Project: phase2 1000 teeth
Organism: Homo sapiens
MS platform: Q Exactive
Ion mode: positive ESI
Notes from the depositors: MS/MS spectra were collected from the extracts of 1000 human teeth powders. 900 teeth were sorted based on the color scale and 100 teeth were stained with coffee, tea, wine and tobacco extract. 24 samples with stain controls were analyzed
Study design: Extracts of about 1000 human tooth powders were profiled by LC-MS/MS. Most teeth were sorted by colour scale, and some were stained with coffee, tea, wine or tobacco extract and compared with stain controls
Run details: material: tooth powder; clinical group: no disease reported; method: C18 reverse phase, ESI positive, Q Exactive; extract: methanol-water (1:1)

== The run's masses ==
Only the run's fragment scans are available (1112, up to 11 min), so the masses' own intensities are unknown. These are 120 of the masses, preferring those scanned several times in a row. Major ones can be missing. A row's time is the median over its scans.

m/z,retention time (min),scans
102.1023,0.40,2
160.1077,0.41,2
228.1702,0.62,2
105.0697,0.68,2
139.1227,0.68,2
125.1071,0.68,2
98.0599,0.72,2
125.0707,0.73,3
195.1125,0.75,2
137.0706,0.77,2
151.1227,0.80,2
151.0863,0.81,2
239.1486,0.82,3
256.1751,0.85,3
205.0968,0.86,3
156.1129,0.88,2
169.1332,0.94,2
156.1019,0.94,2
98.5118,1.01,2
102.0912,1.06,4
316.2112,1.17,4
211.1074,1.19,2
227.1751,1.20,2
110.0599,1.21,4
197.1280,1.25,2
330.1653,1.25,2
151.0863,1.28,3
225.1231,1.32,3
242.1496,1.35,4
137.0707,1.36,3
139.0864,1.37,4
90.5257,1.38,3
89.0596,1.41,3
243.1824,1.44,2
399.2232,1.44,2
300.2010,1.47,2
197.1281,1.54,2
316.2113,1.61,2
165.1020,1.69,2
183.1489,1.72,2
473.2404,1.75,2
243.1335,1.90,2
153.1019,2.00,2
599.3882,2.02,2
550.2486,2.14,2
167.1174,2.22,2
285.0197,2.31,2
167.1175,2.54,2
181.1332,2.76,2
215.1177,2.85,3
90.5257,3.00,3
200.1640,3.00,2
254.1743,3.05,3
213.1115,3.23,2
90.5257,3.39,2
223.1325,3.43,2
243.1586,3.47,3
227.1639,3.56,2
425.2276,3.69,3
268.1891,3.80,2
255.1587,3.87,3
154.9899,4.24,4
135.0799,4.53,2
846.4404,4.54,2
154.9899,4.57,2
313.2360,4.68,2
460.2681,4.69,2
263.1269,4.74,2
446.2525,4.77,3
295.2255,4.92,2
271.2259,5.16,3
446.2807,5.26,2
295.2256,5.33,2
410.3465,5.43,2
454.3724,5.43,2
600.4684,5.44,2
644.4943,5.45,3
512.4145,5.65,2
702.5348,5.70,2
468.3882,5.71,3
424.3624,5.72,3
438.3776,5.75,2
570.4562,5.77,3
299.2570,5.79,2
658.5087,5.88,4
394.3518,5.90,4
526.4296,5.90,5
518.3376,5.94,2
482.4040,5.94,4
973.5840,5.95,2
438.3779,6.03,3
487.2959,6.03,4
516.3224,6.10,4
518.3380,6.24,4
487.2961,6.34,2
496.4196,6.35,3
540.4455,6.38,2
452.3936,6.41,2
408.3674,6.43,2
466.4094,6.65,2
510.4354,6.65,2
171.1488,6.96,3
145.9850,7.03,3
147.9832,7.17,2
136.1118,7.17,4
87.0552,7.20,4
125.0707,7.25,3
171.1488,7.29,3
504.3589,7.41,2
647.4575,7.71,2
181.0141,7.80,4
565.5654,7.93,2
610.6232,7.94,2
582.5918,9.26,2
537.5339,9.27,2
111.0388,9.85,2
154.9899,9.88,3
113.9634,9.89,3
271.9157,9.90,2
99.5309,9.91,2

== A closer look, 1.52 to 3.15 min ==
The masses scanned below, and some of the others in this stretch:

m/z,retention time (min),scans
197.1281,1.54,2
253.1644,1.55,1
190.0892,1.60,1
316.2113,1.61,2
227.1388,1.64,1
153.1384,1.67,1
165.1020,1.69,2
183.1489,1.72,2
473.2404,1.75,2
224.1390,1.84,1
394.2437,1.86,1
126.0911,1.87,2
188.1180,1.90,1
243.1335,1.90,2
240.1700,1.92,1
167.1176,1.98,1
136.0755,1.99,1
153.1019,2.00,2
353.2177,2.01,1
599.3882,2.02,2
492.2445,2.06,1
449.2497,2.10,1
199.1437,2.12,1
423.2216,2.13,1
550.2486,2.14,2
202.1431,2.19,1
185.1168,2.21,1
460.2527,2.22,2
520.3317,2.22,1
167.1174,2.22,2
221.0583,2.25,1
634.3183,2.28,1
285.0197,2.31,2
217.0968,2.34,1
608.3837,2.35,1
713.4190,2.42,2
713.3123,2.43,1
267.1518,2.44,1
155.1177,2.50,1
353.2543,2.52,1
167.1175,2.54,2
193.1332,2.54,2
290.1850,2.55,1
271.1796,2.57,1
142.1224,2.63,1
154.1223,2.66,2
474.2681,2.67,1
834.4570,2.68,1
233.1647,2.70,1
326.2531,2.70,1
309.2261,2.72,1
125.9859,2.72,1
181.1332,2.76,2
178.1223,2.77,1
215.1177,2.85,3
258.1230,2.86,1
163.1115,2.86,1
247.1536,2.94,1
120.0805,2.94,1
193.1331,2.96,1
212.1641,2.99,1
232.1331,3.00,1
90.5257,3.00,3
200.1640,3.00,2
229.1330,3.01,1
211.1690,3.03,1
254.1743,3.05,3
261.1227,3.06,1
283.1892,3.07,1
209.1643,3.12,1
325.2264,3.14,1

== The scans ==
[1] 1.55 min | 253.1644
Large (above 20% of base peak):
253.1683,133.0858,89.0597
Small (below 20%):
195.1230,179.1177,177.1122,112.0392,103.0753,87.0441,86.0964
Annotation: Fragments with one fitting formula: 133.0858 C6H13O3+, 112.0392 C5H6NO2+, 89.0597 C4H9O2+, 86.0964 C5H12N+. No formula scored well. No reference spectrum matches.

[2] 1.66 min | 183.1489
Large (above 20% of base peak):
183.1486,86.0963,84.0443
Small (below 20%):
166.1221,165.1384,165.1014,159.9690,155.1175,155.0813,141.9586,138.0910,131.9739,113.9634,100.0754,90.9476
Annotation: Ion formula C10H19N2O+; adduct and structure open.
Peak assignments:
  84.0443 = C4H6NO+ (loss of C6H13N)
  86.0963 = C5H12N+ (loss of C5H7NO)
  100.0754 = C5H10NO+ (loss of C5H9N)
  138.0910 = C8H12NO+ (loss of C2H7N)
  155.1175 = C8H15N2O+ (loss of C2H4)
  165.1384 = C10H17N2+ (loss of H2O)
  166.1221 = C10H16NO+ (loss of NH3)
  183.1486 = precursor

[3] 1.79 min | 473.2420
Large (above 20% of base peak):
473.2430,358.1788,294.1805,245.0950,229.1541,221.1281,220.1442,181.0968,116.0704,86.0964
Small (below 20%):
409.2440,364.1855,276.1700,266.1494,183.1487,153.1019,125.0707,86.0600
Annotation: C21H37N4O6S+; most likely C21H36N4O6S as [M+H]+. No structure assigned.
Peak assignments:
  86.0600 = C4H8NO+
  86.0964 = C5H12N+
  116.0704 = C5H10NO2+
  125.0707 = C6H9N2O+
  153.1019 = C8H13N2O+
  181.0968 = C9H13N2O2+
  183.1487 = C10H19N2O+
  220.1442 = C12H18N3O+
  221.1281 = C12H17N2O2+
  229.1541 = C11H21N2O3+
  266.1494 = C13H20N3O3+
  276.1700 = C15H22N3O2+ (loss of C6H15NO4S)
  294.1805 = C15H24N3O3+ (loss of C6H13NO3S)
  358.1788 = C16H28N3O4S+ (loss of C5H9NO2)
  364.1855 = C18H26N3O5+
  409.2440 = C20H33N4O5+ (loss of CH4OS)
  473.2430 = precursor
Candidates for C21H36N4O6S [M+H]+, with the chance of each:
  CC(C)CC(NC(=O)C1CCCN1C(=O)C(N)CCS(C)=O)C(=O)N1CCCC1C(=O)O (in silico): 15%
  CCC(C)C(NC(=O)C1CCCN1C(=O)C(N)CCS(C)=O)C(=O)N1CCCC1C(=O)O (in silico): 5%
  other: 80%

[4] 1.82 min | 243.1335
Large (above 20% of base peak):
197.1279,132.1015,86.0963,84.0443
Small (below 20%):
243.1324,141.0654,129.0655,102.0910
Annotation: C11H19N2O4+; most likely C11H18N2O4 as [M+H]+. No structure assigned.
Peak assignments:
  84.0443 = C4H6NO+ (loss of C7H13NO3)
  86.0963 = C5H12N+ (loss of C6H7NO4)
  102.0910 = C5H12NO+ (loss of C6H7NO3)
  129.0655 = C5H9N2O2+ (loss of C6H10O2)
  132.1015 = C6H14NO2+ (loss of C5H5NO2)
  141.0654 = C6H9N2O2+ (loss of C5H10O2)
  197.1279 = C10H17N2O2+ (loss of CH2O2)
  243.1324 = precursor
Candidates for C11H18N2O4 [M+H]+, with the chance of each:
  3-(5-butan-2-yl-3,6-dioxopiperazin-2-yl)propanoic acid, CCC(C)C1NC(=O)C(CCC(=O)O)NC1=O: 7%
  PyroglutamylIsoleucine, CCC(C)C(NC(=O)C1CCC(=O)N1)C(=O)O: 6%
  Pyroglutamylleucine, CC(C)CC(NC(=O)C1CCC(=O)N1)C(=O)O: 5%
  other: 82%

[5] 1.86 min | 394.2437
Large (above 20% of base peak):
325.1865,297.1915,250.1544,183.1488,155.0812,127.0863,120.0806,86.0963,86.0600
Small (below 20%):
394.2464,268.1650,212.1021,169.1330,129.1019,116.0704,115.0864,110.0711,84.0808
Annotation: C19H32N5O4+; most likely C19H31N5O4 as [M+H]+. No structure assigned.
Peak assignments:
  84.0808 = C5H10N+
  86.0600 = C4H8NO+
  86.0963 = C5H12N+
  110.0711 = C5H8N3+
  115.0864 = C5H11N2O+
  116.0704 = C5H10NO2+
  120.0806 = C8H10N+
  127.0863 = C6H11N2O+
  129.1019 = C6H13N2O+
  155.0812 = C7H11N2O2+
  169.1330 = C9H17N2O+
  183.1488 = C10H19N2O+
  212.1021 = C9H14N3O3+ (loss of C10H18N2O)
  250.1544 = C13H20N3O2+ (loss of C6H12N2O2)
  268.1650 = C13H22N3O3+ (loss of C6H10N2O)
  297.1915 = C14H25N4O3+ (loss of C5H7NO)
  325.1865 = C15H25N4O4+ (loss of C4H7N)
  394.2464 = precursor

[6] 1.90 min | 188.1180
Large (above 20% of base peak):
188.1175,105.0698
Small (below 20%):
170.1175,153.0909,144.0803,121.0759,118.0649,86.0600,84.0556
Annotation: Ion formula C11H14N3+; adduct and structure open.
Peak assignments:
  84.0556 = C3H6N3+ (loss of C8H8)
  105.0698 = C8H9+ (loss of C3H5N3)
  118.0649 = C8H8N+ (loss of C3H6N2)
  121.0759 = C7H9N2+ (loss of C4H5N)
  144.0803 = C10H10N+ (loss of CH4N2)
  188.1175 = precursor

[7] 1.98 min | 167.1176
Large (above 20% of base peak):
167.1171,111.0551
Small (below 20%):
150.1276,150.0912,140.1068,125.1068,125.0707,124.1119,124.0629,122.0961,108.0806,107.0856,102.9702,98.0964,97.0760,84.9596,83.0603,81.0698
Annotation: Tentative composition C9H15N2O+.
Peak assignments:
  81.0698 = C6H9+ (loss of C3H6N2O)
  83.0603 = C4H7N2+ (loss of C5H8O)
  97.0760 = C5H9N2+ (loss of C4H6O)
  98.0964 = C6H12N+ (loss of C3H3NO)
  107.0856 = C8H11+ (loss of CH4N2O)
  108.0806 = C7H10N+ (loss of C2H5NO)
  111.0551 = C5H7N2O+ (loss of C4H8)
  122.0961 = C8H12N+ (loss of CH3NO)
  124.0629 = C6H8N2O+•
  124.1119 = C8H14N+ (loss of HNCO)
  125.0707 = C6H9N2O+ (loss of C3H6)
  125.1068 = C7H13N2+ (loss of C2H2O)
  140.1068 = C8H14NO+ (loss of HCN)
  150.0912 = C9H12NO+ (loss of NH3)
  167.1171 = precursor

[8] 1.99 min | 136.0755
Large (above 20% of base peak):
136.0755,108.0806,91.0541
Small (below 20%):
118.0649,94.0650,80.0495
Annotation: Ion formula C8H10NO+; adduct and structure open.
Peak assignments:
  80.0495 = C5H6N+ (loss of C3H4O)
  91.0541 = C7H7+ (loss of CH3NO)
  94.0650 = C6H8N+ (loss of C2H2O)
  108.0806 = C7H10N+ (loss of CO)
  118.0649 = C8H8N+ (loss of H2O)
  136.0755 = precursor

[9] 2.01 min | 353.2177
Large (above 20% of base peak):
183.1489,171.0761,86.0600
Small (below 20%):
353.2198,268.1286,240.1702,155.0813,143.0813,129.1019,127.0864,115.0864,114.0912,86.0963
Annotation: C17H29N4O4+; most likely C17H28N4O4 as [M+H]+. No structure assigned.
Peak assignments:
  86.0600 = C4H8NO+
  86.0963 = C5H12N+
  114.0912 = C6H12NO+
  115.0864 = C5H11N2O+
  127.0864 = C6H11N2O+
  129.1019 = C6H13N2O+
  143.0813 = C6H11N2O2+
  155.0813 = C7H11N2O2+ (loss of C10H18N2O2)
  171.0761 = C7H11N2O3+ (loss of C10H18N2O)
  183.1489 = C10H19N2O+ (loss of C7H10N2O3)
  240.1702 = C12H22N3O2+ (loss of C5H7NO2)
  268.1286 = C12H18N3O4+ (loss of C5H11N)
  353.2198 = precursor

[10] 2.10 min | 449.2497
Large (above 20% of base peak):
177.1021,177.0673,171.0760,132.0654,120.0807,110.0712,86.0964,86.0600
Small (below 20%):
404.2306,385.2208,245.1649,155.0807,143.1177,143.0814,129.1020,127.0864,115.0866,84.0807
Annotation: Tentative composition C21H33N6O5+.
Peak assignments:
  84.0807 = C5H10N+
  86.0600 = C4H8NO+
  86.0964 = C5H12N+
  110.0712 = C5H8N3+
  115.0866 = C5H11N2O+
  120.0807 = C8H10N+
  127.0864 = C6H11N2O+
  129.1020 = C6H13N2O+
  132.0654 = C5H10NO3+
  143.0814 = C6H11N2O2+
  143.1177 = C7H15N2O+
  155.0807 = C7H11N2O2+
  171.0760 = C7H11N2O3+
  177.1021 = C10H13N2O+
  245.1649 = C15H21N2O+

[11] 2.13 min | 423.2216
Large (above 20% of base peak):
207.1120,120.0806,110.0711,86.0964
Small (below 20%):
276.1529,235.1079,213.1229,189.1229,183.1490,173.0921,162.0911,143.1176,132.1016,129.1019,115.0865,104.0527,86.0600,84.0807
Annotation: C20H31N4O6+; most likely C20H30N4O6 as [M+H]+. No structure assigned.
Peak assignments:
  84.0807 = C5H10N+
  86.0600 = C4H8NO+
  86.0964 = C5H12N+
  110.0711 = C5H8N3+
  115.0865 = C5H11N2O+
  120.0806 = C8H10N+
  129.1019 = C6H13N2O+
  132.1016 = C6H14NO2+
  143.1176 = C7H15N2O+
  162.0911 = C10H12NO+
  173.0921 = C7H13N2O3+
  183.1490 = C10H19N2O+
  189.1229 = C8H17N2O3+
  207.1120 = C11H15N2O2+
  213.1229 = C10H17N2O3+
  235.1079 = C12H15N2O3+ (loss of C8H16N2O3)

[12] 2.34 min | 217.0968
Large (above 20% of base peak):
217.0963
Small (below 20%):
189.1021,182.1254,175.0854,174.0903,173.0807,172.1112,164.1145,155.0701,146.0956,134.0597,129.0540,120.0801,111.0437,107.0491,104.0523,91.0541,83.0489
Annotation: Tentative composition C12H13N2O2+.
Peak assignments:
  83.0489 = C5H7O+ (loss of C7H6N2O)
  91.0541 = C7H7+ (loss of C5H6N2O2)
  107.0491 = C7H7O+ (loss of C5H6N2O)
  111.0437 = C6H7O2+ (loss of C6H6N2)
  120.0801 = C8H10N+ (loss of C4H3NO2)
  134.0597 = C8H8NO+ (loss of C4H5NO)
  146.0956 = C10H12N+ (loss of C2HNO2)
  174.0903 = C11H12NO+ (loss of HNCO)
  189.1021 = C11H13N2O+ (loss of CO)
  217.0963 = precursor
Candidates for C12H12N2O2 [M+H]+, with the chance of each:
  Sannanine, CNC1=CC(=O)c2nc(C)c(C)cc2C1=O: 5%
  2,3-dimethyl-8-(methylamino)quinoline-5,6-dione, CNC1=CC(=O)C(=O)c2cc(C)c(C)nc21: 5%
  Mansouramycin A, CNC1=CC(=O)c2c(cnc(C)c2C)C1=O: 4%
  other: 86%

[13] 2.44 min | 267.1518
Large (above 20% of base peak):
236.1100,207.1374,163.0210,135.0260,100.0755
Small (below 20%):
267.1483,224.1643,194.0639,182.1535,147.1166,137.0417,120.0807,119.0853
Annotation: Tentative composition C14H23N2OS+.
Peak assignments:
  100.0755 = C5H10NO+ (loss of C9H13NS)
  119.0853 = C9H11+ (loss of C5H12N2OS)
  120.0807 = C8H10N+ (loss of C6H13NOS)
  135.0260 = C8H7S+ (loss of C6H16N2O)
  137.0417 = C8H9S+ (loss of C6H14N2O)
  147.1166 = C11H15+ (loss of C3H8N2OS)
  182.1535 = C11H20NO+ (loss of C3H3NS)
  194.0639 = C10H12NOS+ (loss of C4H11N)
  236.1100 = C13H18NOS+ (loss of CH5N)

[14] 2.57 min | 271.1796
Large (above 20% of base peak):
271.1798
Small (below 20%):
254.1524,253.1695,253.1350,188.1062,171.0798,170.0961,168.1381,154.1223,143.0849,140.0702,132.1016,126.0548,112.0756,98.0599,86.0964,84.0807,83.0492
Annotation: Mass differences fit NH3 to 254.1524, H2O to 253.1695. Fragments with one fitting formula: 170.0961 C12H12N+, 168.1381 C10H18NO+, 154.1223 C9H16NO+, 143.0849 C11H11+, 112.0756 C6H10NO+, 98.0599 C5H8NO+, 86.0964 C5H12N+, 84.0807 C5H10N+, 83.0492 C5H7O+. No formula scored well. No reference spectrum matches.

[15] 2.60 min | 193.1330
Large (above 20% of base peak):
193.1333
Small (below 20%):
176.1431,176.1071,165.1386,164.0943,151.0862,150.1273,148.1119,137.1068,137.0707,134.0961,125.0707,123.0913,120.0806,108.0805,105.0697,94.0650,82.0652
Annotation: C11H17N2O+; most likely C11H16N2O as [M+H]+. No structure assigned.
Peak assignments:
  82.0652 = C5H8N+ (loss of C6H9NO)
  94.0650 = C6H8N+ (loss of C5H9NO)
  105.0697 = C8H9+ (loss of C3H8N2O)
  108.0805 = C7H10N+ (loss of C4H7NO)
  120.0806 = C8H10N+ (loss of C3H7NO)
  123.0913 = C7H11N2+ (loss of C4H6O)
  125.0707 = C6H9N2O+ (loss of C5H8)
  134.0961 = C9H12N+ (loss of C2H5NO)
  137.0707 = C7H9N2O+ (loss of C4H8)
  137.1068 = C8H13N2+ (loss of C3H4O)
  148.1119 = C10H14N+ (loss of CH3NO)
  150.1273 = C10H16N+ (loss of HNCO)
  151.0862 = C8H11N2O+ (loss of C3H6)
  164.0943 = C9H12N2O+•
  165.1386 = C10H17N2+ (loss of CO)
  176.1071 = C11H14NO+ (loss of NH3)
  193.1333 = precursor

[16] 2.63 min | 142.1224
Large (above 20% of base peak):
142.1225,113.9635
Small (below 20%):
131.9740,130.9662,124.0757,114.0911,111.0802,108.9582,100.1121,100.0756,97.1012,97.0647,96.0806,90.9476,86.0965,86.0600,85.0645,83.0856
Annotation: Tentative composition C8H16NO+.

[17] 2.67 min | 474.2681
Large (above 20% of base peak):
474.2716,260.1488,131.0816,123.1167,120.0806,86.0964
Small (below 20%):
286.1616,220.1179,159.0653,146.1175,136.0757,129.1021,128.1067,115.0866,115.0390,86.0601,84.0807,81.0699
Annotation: C23H40NO9+; most likely C23H39NO9 as [M+H]+. No structure assigned. A better scan would help confirm this.
Peak assignments:
  81.0699 = C6H9+
  84.0807 = C5H10N+
  86.0601 = C4H8NO+
  86.0964 = C5H12N+
  115.0390 = C5H7O3+
  120.0806 = C8H10N+
  123.1167 = C9H15+
  128.1067 = C7H14NO+
  136.0757 = C8H10NO+
  146.1175 = C7H16NO2+
  159.0653 = C7H11O4+
  220.1179 = C9H18NO5+
  260.1488 = C12H22NO5+
  474.2716 = precursor
Candidates for C23H39NO9 [M+H]+, with the chance of each:
  COC(=O)CCC(=O)OCCOCCN1C(C)(C)CC(OC(=O)CCC(=O)OC)CC1(C)C (in silico): 18%
  other: 82%

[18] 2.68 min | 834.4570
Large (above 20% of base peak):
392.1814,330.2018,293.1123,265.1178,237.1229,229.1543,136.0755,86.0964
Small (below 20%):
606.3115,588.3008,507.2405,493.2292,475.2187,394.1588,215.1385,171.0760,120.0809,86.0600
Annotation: Fragments with one fitting formula: 171.0760 C7H11N2O3+, 136.0755 C8H10NO+, 120.0809 C8H10N+, 86.0964 C5H12N+, 86.0600 C4H8NO+. No formula scored well. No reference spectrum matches.

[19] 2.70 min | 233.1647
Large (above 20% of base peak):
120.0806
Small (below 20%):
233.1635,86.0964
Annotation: Ranked ion formulas (unconfirmed): C14H21N2O+ 0.88. If right, neutral C14H20N2O, [M+H]+. If C14H21N2O+: assigned product ions: 120.0806 C8H10N+, 86.0964 C5H12N+. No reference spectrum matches.

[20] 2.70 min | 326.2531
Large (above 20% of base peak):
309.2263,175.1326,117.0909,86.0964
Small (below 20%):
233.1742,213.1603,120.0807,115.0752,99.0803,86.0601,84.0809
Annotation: Ion formula C15H36NO6+; adduct and structure open.
Peak assignments:
  99.0803 = C6H11O+
  115.0752 = C6H11O2+
  117.0909 = C6H13O2+
  175.1326 = C9H19O3+
  233.1742 = C12H25O4+
  309.2263 = C15H33O6+ (loss of NH3)

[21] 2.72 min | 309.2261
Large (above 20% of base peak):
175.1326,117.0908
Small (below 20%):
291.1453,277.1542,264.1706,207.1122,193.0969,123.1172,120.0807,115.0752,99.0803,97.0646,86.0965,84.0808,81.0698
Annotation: Fragments with one fitting formula: 117.0908 C6H13O2+, 99.0803 C6H11O+, 86.0965 C5H12N+, 84.0808 C5H10N+, 81.0698 C6H9+. No formula scored well. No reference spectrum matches.

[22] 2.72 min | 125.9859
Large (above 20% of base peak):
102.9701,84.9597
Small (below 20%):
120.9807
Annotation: Probably not a sample metabolite as such: calcium adduct ion, CaC3H4NO2+.

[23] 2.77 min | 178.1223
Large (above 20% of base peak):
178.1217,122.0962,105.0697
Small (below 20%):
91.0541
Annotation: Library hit: N-Phenethylpropionamide; C11H15NO; [M+H]+; CCC(=O)NCCc1ccccc1.
Peak assignments:
  105.0697 = C8H9+ (loss of C3H7NO)
  122.0962 = C8H12N+ (loss of C3H4O)
  178.1217 = precursor

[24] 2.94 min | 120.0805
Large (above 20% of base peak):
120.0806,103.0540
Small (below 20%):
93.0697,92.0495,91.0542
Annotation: Ion formula C8H10N+; adduct and structure open.
Peak assignments:
  91.0542 = C7H7+ (loss of CH3N)
  92.0495 = C6H6N+ (loss of C2H4)
  93.0697 = C7H9+ (loss of HCN)
  103.0540 = C8H7+ (loss of NH3)
  120.0806 = precursor

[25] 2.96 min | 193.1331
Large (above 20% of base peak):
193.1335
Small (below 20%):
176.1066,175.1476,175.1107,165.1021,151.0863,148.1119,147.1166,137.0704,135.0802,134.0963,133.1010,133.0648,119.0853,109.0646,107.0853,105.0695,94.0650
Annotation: Ion formula C11H17N2O+; adduct and structure open.
Peak assignments:
  94.0650 = C6H8N+ (loss of C5H9NO)
  105.0695 = C8H9+ (loss of C3H8N2O)
  107.0853 = C8H11+ (loss of C3H6N2O)
  109.0646 = C7H9O+ (loss of C4H8N2)
  119.0853 = C9H11+ (loss of C2H6N2O)
  133.0648 = C9H9O+ (loss of C2H8N2)
  133.1010 = C10H13+ (loss of CH4N2O)
  134.0963 = C9H12N+ (loss of C2H5NO)
  135.0802 = C9H11O+ (loss of C2H6N2)
  137.0704 = C7H9N2O+ (loss of C4H8)
  148.1119 = C10H14N+ (loss of CH3NO)
  151.0863 = C8H11N2O+ (loss of C3H6)
  165.1021 = C9H13N2O+ (loss of C2H4)
  176.1066 = C11H14NO+ (loss of NH3)
  193.1335 = precursor

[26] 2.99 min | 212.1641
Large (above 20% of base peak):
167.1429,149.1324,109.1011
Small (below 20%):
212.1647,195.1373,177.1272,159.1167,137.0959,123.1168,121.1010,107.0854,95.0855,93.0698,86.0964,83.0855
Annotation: Ion formula C12H22NO2+; adduct and structure open.
Peak assignments:
  83.0855 = C6H11+ (loss of C6H11NO2)
  93.0698 = C7H9+ (loss of C5H13NO2)
  95.0855 = C7H11+ (loss of C5H11NO2)
  107.0854 = C8H11+ (loss of C4H11NO2)
  109.1011 = C8H13+ (loss of C4H9NO2)
  121.1010 = C9H13+ (loss of C3H9NO2)
  123.1168 = C9H15+ (loss of C3H7NO2)
  137.0959 = C9H13O+ (loss of C3H9NO)
  149.1324 = C11H17+ (loss of CH5NO2)
  159.1167 = C12H15+ (loss of 2 H2O + NH3)
  167.1429 = C11H19O+ (loss of CH3NO)
  177.1272 = C12H17O+ (loss of H2O + NH3)
  195.1373 = C12H19O2+ (loss of NH3)
  212.1647 = precursor

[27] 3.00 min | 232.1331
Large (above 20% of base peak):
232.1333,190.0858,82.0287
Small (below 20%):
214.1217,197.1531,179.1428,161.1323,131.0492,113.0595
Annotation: Ion formula C14H18NO2+; adduct and structure open.
Peak assignments:
  82.0287 = C4H4NO+ (loss of C10H14O)
  113.0595 = C6H9O2+ (loss of C8H9N)
  131.0492 = C9H7O+ (loss of C5H11NO)
  161.1323 = C12H17+ (loss of C2HNO2)
  190.0858 = C11H12NO2+ (loss of C3H6)
  214.1217 = C14H16NO+ (loss of H2O)
  232.1333 = precursor

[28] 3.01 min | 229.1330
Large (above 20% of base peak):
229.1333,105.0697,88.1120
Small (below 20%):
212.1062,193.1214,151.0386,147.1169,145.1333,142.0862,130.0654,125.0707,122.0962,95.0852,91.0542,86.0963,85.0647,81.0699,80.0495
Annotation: Ion formula C14H17N2O+; adduct and structure open.
Peak assignments:
  80.0495 = C5H6N+ (loss of C9H11NO)
  81.0699 = C6H9+ (loss of C8H8N2O)
  85.0647 = C5H9O+ (loss of C9H8N2)
  86.0963 = C5H12N+ (loss of C9H5NO)
  91.0542 = C7H7+ (loss of C7H10N2O)
  95.0852 = C7H11+ (loss of C7H6N2O)
  105.0697 = C8H9+ (loss of C6H8N2O)
  122.0962 = C8H12N+ (loss of C6H5NO)
  125.0707 = C6H9N2O+ (loss of C8H8)
  130.0654 = C9H8N+ (loss of C5H9NO)
  147.1169 = C11H15+ (loss of C3H2N2O)
  212.1062 = C14H14NO+ (loss of NH3)
  229.1333 = precursor

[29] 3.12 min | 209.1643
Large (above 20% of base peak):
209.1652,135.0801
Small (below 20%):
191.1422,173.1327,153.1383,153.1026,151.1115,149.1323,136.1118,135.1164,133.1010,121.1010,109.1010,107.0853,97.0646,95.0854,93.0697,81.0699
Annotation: Tentative composition C12H21N2O+.
Peak assignments:
  81.0699 = C6H9+ (loss of C6H12N2O)
  93.0697 = C7H9+ (loss of C5H12N2O)
  95.0854 = C7H11+ (loss of C5H10N2O)
  97.0646 = C6H9O+ (loss of C6H12N2)
  107.0853 = C8H11+ (loss of C4H10N2O)
  109.1010 = C8H13+ (loss of C4H8N2O)
  121.1010 = C9H13+ (loss of C3H8N2O)
  133.1010 = C10H13+ (loss of C2H8N2O)
  135.0801 = C9H11O+ (loss of C3H10N2)
  135.1164 = C10H15+ (loss of C2H6N2O)
  136.1118 = C9H14N+ (loss of C3H7NO)
  149.1323 = C11H17+ (loss of CH4N2O)
  151.1115 = C10H15O+ (loss of C2H6N2)
  153.1026 = C8H13N2O+ (loss of C4H8)
  153.1383 = C9H17N2+ (loss of C3H4O)
  209.1652 = precursor

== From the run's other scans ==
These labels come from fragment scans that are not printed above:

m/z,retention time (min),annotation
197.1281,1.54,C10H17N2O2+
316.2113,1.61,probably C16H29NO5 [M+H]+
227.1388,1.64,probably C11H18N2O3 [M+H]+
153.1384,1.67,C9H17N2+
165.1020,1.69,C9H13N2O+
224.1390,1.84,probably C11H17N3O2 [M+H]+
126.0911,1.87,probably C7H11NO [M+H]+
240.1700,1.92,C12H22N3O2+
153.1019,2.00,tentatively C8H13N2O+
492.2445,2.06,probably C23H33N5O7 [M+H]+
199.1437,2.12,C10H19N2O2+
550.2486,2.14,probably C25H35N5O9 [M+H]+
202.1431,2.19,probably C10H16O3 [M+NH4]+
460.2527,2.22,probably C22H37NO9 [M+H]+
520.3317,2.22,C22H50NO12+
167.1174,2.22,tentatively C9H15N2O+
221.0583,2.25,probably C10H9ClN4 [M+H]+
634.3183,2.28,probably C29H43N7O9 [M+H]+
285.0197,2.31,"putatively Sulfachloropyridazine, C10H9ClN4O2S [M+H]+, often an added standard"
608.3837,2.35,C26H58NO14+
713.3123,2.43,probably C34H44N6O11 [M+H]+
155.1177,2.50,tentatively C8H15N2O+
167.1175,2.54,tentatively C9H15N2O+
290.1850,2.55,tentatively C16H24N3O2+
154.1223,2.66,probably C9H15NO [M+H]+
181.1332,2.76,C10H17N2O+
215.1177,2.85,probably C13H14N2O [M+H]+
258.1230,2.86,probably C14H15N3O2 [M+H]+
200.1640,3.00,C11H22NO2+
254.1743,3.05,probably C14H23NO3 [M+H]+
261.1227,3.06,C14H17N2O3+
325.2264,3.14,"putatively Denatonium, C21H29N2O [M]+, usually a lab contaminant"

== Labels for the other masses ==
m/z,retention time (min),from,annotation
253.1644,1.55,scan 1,unknown
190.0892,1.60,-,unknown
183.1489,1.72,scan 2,C10H19N2O+
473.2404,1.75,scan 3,probably C21H36N4O6S [M+H]+
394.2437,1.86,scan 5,probably C19H31N5O4 [M+H]+
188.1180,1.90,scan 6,C11H14N3+
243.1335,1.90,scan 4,probably C11H18N2O4 [M+H]+
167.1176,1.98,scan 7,tentatively C9H15N2O+
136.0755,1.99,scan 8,C8H10NO+
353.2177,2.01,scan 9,probably C17H28N4O4 [M+H]+
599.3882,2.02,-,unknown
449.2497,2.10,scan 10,tentatively C21H33N6O5+
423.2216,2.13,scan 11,probably C20H30N4O6 [M+H]+
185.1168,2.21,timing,probably [M+H]+ of the molecule that gives 202.1431 (C10H16O3)
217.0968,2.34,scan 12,tentatively C12H13N2O2+
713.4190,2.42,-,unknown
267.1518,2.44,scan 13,tentatively C14H23N2OS+
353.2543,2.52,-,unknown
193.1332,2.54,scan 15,probably C11H16N2O [M+H]+
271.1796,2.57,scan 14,unknown
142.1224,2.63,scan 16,tentatively C8H16NO+
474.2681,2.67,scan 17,probably C23H39NO9 [M+H]+
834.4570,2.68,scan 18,unknown
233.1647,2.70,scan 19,unknown
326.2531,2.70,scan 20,C15H36NO6+
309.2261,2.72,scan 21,unknown
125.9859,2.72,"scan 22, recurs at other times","probably a calcium adduct ion (perhaps background, or a peak's tail)"
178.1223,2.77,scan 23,"putatively N-Phenethylpropionamide, C11H15NO [M+H]+"
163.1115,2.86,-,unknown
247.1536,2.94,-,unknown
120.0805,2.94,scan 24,C8H10N+
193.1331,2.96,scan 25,C11H17N2O+
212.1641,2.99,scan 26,C12H22NO2+
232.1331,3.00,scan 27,C14H18NO2+
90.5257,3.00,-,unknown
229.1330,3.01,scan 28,C14H17N2O+
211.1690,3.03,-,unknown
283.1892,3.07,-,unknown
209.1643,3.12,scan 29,tentatively C12H21N2O+

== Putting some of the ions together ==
- At 2.19 min, 2 masses probably come from one molecule, C10H16O3: 202.1431 [M+NH4]+ and 185.1168 [M+H]+.